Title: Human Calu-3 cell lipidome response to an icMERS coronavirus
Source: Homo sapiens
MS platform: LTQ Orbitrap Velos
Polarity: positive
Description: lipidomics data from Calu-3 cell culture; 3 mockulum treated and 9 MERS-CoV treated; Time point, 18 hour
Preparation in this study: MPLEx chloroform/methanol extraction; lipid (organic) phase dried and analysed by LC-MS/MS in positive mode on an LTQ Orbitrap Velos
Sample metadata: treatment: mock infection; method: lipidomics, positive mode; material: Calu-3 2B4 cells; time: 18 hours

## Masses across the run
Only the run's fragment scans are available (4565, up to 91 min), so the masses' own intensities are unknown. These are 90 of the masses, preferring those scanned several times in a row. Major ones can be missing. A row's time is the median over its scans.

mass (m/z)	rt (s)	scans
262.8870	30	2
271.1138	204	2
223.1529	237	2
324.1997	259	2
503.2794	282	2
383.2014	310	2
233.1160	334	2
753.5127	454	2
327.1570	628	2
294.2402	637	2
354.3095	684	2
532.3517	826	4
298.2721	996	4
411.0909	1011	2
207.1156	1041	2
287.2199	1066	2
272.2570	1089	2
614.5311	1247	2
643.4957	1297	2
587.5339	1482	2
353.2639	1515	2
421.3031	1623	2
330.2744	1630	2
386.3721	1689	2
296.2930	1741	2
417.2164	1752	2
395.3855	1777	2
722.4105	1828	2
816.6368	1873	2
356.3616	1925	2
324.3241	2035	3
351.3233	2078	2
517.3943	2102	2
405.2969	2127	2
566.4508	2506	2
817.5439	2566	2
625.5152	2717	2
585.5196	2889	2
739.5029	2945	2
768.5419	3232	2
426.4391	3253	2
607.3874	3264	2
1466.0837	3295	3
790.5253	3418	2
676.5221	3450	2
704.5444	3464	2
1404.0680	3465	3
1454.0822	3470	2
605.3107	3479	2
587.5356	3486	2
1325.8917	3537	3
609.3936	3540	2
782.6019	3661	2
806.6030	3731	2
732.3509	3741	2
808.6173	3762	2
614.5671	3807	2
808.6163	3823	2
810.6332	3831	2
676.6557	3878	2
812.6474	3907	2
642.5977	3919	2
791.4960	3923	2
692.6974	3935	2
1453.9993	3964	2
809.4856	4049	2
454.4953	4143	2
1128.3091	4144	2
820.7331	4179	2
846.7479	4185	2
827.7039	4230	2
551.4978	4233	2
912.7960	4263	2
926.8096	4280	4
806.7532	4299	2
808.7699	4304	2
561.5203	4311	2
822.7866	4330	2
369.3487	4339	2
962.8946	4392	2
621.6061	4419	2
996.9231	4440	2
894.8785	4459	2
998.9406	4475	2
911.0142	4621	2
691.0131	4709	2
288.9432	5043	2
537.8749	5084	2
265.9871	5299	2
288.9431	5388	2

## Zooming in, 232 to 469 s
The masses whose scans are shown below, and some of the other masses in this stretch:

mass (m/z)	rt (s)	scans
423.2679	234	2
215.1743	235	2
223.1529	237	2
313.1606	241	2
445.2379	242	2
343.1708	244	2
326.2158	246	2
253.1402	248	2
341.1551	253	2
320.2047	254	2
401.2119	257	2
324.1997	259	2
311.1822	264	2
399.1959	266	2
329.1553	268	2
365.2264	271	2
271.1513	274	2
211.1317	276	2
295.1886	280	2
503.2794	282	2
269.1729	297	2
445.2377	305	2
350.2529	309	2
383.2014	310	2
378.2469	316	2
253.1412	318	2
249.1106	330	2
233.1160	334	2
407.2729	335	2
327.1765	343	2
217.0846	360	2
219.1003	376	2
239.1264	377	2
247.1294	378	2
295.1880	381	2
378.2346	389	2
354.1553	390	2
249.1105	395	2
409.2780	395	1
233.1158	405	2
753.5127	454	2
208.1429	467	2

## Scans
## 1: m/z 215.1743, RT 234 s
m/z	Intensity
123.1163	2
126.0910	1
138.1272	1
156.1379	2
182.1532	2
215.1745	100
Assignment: Tentatively N-(1-hydroxy-2,2,6,6-tetramethylpiperidin-4-yl)acetamide, CC(=O)NC1CC(C)(C)N(O)C(C)(C)C1 (C11H22N2O2, [M+H]+). Confidence 0.65. Likely class: Piperidines.
Peak formulas, by exact mass: 123.1163 C9H15+; 126.0910 C7H12NO+; 138.1272 C9H16N+; 156.1379 C9H18NO+; 215.1745 C11H23N2O2+ precursor
Structure candidates for C11H22N2O2 [M+H]+, most likely first: N-(1-hydroxy-2,2,6,6-tetramethylpiperidin-4-yl)acetamide, CC(=O)NC1CC(C)(C)N(O)C(C)(C)C1, p=0.65; N-(1-hydroxy-2,2,6,6-tetramethylpiperidin-3-yl)acetamide, CC(=O)NC1CCC(C)(C)N(O)C1(C)C, p=0.03; N-(1-hydroxy-2,2,5,6-tetramethylpiperidin-4-yl)acetamide, CC(=O)NC1CC(C)(C)N(O)C(C)C1C, p=0.03; not listed, p=0.29

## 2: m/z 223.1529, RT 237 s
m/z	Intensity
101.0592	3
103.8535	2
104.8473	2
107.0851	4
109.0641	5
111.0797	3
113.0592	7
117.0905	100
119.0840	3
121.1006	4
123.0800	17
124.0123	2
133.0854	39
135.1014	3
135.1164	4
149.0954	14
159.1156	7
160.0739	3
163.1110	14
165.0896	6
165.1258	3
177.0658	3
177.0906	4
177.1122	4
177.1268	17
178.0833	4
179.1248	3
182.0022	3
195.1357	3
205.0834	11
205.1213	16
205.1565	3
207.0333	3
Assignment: Tentatively 3,6,9,12-Tetraoxatetradecan-1-ol, CCOCCOCCOCCOCCO (C10H22O5, [M+H]+). Confidence 0.65. Likely class: Organooxygen compounds.
Peak formulas, by exact mass: 107.0851 C8H11+; 109.0641 C7H9O+; 113.0592 C6H9O2+; 117.0905 C6H13O2+; 123.0800 C8H11O+; 133.0854 C6H13O3+; 177.1122 C8H17O4+
Structure candidates for C10H22O5 [M+H]+, most likely first: 3,6,9,12-Tetraoxatetradecan-1-ol, CCOCCOCCOCCOCCO, p=0.65; not listed, p=0.35

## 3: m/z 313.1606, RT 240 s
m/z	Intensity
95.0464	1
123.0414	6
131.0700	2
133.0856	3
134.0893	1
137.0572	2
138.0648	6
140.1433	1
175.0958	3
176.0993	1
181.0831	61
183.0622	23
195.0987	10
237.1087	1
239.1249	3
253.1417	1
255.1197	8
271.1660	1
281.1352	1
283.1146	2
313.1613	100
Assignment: Likely formula C14H26O6 ([M+Na]+, ion C14H26NaO6+). Confidence 0.87.
Peak formulas, by exact mass: 123.0414 C5H8NaO2+; 133.0856 C6H13O3+; 175.0958 C8H15O4+; 181.0831 C8H14NaO3+; 183.0622 C7H12NaO4+; 195.0987 C9H16NaO3+; 239.1249 C11H20NaO4+; 255.1197 C11H20NaO5+; 313.1613 C14H26NaO6+ precursor

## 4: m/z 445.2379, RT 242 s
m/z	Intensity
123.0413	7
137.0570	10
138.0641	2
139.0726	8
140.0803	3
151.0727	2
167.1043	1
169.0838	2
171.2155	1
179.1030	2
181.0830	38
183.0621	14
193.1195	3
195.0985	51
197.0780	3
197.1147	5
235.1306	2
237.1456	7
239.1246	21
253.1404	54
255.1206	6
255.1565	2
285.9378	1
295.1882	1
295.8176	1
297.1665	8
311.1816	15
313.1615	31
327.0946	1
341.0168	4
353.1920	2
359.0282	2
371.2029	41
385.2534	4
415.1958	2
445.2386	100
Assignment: Ion formula probably C20H38NaO9+. Confidence 0.69.
Peak formulas, by exact mass: 123.0413 C5H8NaO2+; 137.0570 C6H10NaO2+; 139.0726 C6H12NaO2+; 151.0727 C7H12NaO2+; 181.0830 C8H14NaO3+; 183.0621 C7H12NaO4+; 193.1195 C10H18NaO2+; 195.0985 C9H16NaO3+; 197.0780 C8H14NaO4+; 197.1147 C9H18NaO3+; 237.1456 C12H22NaO3+; 239.1246 C11H20NaO4+; 253.1404 C12H22NaO4+; 255.1206 C11H20NaO5+; 297.1665 C14H26NaO5+; 311.1816 C15H28NaO5+; 313.1615 C14H26NaO6+; 371.2029 C17H32NaO7+; 445.2386 C20H38NaO9+ precursor

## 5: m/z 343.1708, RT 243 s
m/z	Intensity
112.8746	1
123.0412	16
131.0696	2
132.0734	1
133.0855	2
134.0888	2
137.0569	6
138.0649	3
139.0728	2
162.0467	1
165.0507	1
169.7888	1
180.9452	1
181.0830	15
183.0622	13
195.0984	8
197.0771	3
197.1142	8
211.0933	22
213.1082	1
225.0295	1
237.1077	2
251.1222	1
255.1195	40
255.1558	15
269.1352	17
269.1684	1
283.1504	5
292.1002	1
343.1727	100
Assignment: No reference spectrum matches. Ranked ion formulas (unconfirmed): C15H28NaO7+ 0.11. Neutral losses: C2H4O2 to 283.1504, C6H10O4 to 197.1142. Fragments with one fitting formula: 133.0855 C6H13O3+.

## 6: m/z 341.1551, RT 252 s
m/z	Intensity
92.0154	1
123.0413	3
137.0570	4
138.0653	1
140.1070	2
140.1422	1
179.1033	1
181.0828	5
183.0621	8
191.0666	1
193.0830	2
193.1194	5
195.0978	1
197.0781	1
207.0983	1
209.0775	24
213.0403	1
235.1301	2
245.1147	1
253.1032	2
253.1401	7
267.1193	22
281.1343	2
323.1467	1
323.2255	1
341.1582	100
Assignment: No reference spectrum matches. No formula scored well. Fragments with one fitting formula: 140.1070 C8H14NO+.

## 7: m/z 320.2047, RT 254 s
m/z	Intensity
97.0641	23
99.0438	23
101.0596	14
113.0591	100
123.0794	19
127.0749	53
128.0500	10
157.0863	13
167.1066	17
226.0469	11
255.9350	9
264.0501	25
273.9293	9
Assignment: Likely formula C15H26O6 ([M+NH4]+, ion C15H30NO6+). Confidence 0.84.
Peak formulas, by exact mass: 97.0641 C6H9O+; 99.0438 C5H7O2+; 101.0596 C5H9O2+; 113.0591 C6H9O2+; 123.0794 C8H11O+; 127.0749 C7H11O2+; 157.0863 C8H13O3+; 167.1066 C10H15O2+

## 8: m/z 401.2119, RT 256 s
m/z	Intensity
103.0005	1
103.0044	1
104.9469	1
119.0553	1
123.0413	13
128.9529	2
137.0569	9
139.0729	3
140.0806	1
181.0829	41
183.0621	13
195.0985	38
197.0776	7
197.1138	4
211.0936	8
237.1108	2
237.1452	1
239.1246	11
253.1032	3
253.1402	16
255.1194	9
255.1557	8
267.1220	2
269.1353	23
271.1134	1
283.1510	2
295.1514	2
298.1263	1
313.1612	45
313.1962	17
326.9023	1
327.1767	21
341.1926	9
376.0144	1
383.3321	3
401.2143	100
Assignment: Ion formula probably C18H34NaO8+. Confidence 0.66.
Peak formulas, by exact mass: 123.0413 C5H8NaO2+; 137.0569 C6H10NaO2+; 139.0729 C6H12NaO2+; 181.0829 C8H14NaO3+; 183.0621 C7H12NaO4+; 195.0985 C9H16NaO3+; 197.0776 C8H14NaO4+; 197.1138 C9H18NaO3+; 211.0936 C9H16NaO4+; 239.1246 C11H20NaO4+; 253.1032 C11H18NaO5+; 253.1402 C12H22NaO4+; 255.1194 C11H20NaO5+; 255.1557 C12H24NaO4+; 269.1353 C12H22NaO5+; 283.1510 C13H24NaO5+; 295.1514 C14H24NaO5+; 313.1612 C14H26NaO6+; 313.1962 C15H30NaO5+; 327.1767 C15H28NaO6+; 341.1926 C16H30NaO6+; 401.2143 C18H34NaO8+ precursor

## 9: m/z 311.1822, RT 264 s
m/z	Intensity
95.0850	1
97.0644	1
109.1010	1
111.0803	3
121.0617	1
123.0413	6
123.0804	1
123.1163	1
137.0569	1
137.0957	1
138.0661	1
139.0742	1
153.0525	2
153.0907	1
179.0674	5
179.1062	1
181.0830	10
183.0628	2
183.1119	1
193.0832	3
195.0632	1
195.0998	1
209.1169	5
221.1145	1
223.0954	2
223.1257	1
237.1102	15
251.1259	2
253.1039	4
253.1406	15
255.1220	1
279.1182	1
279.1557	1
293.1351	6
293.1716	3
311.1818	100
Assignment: Likely formula C15H28O5 ([M+Na]+, ion C15H28NaO5+). Confidence 0.79.
Peak formulas, by exact mass: 95.0850 C7H11+; 97.0644 C6H9O+; 109.1010 C8H13+; 111.0803 C7H11O+; 121.0617 C6H10NaO+; 123.0413 C5H8NaO2+; 123.0804 C8H11O+; 123.1163 C9H15+; 137.0569 C6H10NaO2+; 137.0957 C9H13O+; 139.0742 C8H11O2+; 153.0525 C6H10NaO3+; 153.0907 C9H13O2+; 179.0674 C8H12NaO3+; 181.0830 C8H14NaO3+; 183.0628 C7H12NaO4+; 193.0832 C9H14NaO3+; 195.0632 C8H12NaO4+; 209.1169 C12H17O3+; 221.1145 C11H18NaO3+; 237.1102 C11H18NaO4+; 253.1039 C11H18NaO5+; 253.1406 C12H22NaO4+; 279.1557 C14H24NaO4+; 293.1716 C15H26NaO4+; 311.1818 C15H28NaO5+ precursor

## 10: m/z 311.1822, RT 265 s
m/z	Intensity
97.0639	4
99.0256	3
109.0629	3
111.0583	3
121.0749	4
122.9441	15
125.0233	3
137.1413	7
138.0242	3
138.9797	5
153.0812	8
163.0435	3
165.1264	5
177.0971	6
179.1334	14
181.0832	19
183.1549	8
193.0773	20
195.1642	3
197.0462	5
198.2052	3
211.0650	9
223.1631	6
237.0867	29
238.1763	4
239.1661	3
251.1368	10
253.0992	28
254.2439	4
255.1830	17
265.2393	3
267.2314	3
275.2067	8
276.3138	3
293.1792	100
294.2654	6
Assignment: Ion formula probably C15H28NaO5+. A better scan would help confirm this. Much of the strong signal is not assigned to this ion.

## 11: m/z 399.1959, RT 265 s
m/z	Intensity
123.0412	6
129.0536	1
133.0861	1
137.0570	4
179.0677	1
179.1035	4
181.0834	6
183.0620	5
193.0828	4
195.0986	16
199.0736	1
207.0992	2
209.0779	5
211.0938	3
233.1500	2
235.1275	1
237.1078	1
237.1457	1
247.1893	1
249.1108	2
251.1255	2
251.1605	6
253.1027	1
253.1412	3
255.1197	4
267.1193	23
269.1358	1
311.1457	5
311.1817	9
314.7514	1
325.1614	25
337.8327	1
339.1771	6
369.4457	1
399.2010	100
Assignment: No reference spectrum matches. Ranked ion formulas (unconfirmed): C18H32NaO8+ 0.22. Neutral losses: C2H4O2 to 339.1771, C6H10O4 to 253.1412.

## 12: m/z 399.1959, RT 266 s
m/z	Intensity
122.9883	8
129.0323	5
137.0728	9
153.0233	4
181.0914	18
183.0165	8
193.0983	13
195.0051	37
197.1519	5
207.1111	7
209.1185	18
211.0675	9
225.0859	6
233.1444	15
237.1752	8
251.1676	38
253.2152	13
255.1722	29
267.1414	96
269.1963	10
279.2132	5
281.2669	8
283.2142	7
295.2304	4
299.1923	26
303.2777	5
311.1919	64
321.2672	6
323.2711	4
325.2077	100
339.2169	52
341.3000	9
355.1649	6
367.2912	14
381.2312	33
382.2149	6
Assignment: Composition C18H32NaO8+; not identified further. A better scan would help confirm this.

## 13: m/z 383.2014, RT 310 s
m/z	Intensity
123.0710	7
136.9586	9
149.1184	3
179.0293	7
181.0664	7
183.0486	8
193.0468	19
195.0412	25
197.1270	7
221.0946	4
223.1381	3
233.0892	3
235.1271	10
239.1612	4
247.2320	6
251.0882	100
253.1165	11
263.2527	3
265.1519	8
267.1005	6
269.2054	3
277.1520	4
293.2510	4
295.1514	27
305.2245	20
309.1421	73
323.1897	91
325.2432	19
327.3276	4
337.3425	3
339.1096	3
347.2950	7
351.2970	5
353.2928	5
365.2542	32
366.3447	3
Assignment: Ion formula probably C18H32NaO7+. A better scan would help confirm this. Much of the strong signal is not assigned to this ion.

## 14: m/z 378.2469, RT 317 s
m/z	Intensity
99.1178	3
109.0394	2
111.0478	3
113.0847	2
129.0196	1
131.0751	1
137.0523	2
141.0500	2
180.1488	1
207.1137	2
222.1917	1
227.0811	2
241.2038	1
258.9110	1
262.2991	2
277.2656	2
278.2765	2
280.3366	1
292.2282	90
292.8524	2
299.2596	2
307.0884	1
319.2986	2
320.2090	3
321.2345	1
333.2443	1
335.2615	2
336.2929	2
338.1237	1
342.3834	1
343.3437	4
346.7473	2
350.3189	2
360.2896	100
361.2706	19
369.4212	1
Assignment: Ion formula probably C18H36NO7+. This ion alone may not settle the call. Much of the strong signal is not assigned to this ion.

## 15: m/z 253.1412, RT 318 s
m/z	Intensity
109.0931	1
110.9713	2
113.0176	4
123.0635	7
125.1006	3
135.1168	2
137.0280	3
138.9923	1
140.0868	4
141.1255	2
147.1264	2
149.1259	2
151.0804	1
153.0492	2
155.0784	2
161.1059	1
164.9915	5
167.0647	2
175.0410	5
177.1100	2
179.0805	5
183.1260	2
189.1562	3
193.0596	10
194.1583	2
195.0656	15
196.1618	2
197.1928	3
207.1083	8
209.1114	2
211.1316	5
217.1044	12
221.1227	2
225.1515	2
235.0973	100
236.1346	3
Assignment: Composition C14H21O4+; not identified further. A better scan would help confirm this. Much of the strong signal is not assigned to this ion.

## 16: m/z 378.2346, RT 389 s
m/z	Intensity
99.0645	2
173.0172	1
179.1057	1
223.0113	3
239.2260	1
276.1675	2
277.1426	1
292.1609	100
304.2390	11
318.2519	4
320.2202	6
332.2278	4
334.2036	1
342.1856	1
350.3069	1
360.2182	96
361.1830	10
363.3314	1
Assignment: Ion formula probably C20H32N3O4+. A better scan would help confirm this. Much of the strong signal is not assigned to this ion.

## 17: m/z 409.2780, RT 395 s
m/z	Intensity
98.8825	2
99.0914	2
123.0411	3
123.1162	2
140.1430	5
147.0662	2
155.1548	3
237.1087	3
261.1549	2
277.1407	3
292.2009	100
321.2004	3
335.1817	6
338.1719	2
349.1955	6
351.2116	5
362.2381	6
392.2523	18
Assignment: Ion formula probably C21H37N4O4+. Confidence 0.69.
Peak formulas, by exact mass: 140.1430 C9H18N+; 292.2009 C16H26N3O2+; 392.2523 C21H34N3O4+

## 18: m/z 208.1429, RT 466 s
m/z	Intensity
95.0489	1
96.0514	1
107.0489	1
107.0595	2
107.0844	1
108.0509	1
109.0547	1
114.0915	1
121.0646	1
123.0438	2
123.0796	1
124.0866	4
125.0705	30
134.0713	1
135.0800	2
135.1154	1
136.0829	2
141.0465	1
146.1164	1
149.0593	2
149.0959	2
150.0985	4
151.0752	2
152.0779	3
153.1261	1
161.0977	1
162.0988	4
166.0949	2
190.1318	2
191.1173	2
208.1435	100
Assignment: Composition C11H18N3O+; not identified further. Confidence 0.95.
Peak formulas, by exact mass: 95.0489 C6H7O+; 107.0595 C6H7N2+; 121.0646 C8H9O+; 123.0796 C8H11O+; 124.0866 C6H10N3+; 125.0705 C6H9N2O+; 135.0800 C9H11O+; 149.0959 C10H13O+; 191.1173 C11H15N2O+; 208.1435 C11H18N3O+ precursor

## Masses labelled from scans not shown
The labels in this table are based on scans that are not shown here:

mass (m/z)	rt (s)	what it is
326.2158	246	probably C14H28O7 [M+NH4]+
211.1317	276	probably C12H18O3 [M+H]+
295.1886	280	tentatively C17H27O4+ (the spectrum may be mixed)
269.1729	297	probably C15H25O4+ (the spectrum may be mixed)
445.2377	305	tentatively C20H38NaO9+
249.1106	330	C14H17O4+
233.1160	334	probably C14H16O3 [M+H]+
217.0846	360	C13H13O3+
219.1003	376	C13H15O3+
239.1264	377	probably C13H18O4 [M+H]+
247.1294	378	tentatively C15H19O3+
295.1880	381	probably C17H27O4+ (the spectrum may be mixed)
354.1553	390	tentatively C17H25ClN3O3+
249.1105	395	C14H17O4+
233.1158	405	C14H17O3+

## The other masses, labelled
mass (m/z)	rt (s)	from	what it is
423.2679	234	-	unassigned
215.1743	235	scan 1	tentatively N-(1-hydroxy-2,2,6,6-tetramethylpiperidin-4-yl)acetamide, C11H22N2O2 [M+H]+, usually a lab contaminant
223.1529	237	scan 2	tentatively 3,6,9,12-Tetraoxatetradecan-1-ol, C10H22O5 [M+H]+, usually a lab contaminant
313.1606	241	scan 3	probably C14H26O6 [M+Na]+
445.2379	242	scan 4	tentatively C20H38NaO9+
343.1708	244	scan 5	unassigned
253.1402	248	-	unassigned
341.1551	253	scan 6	unassigned
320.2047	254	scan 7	probably C15H26O6 [M+NH4]+
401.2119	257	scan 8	tentatively C18H34NaO8+
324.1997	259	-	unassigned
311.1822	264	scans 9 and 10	probably C15H28O5 [M+Na]+
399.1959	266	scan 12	probably C18H32NaO8+
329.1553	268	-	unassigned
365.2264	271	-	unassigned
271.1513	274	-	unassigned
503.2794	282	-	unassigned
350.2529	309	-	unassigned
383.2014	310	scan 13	tentatively C18H32NaO7+ (the spectrum may be mixed)
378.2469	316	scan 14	tentatively C18H36NO7+ (the spectrum may be mixed)
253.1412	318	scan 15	probably C14H21O4+ (the spectrum may be mixed)
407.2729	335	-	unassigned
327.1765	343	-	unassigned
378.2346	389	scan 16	tentatively C20H32N3O4+ (the spectrum may be mixed)
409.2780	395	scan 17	tentatively C21H37N4O4+
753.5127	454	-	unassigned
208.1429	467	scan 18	C11H18N3O+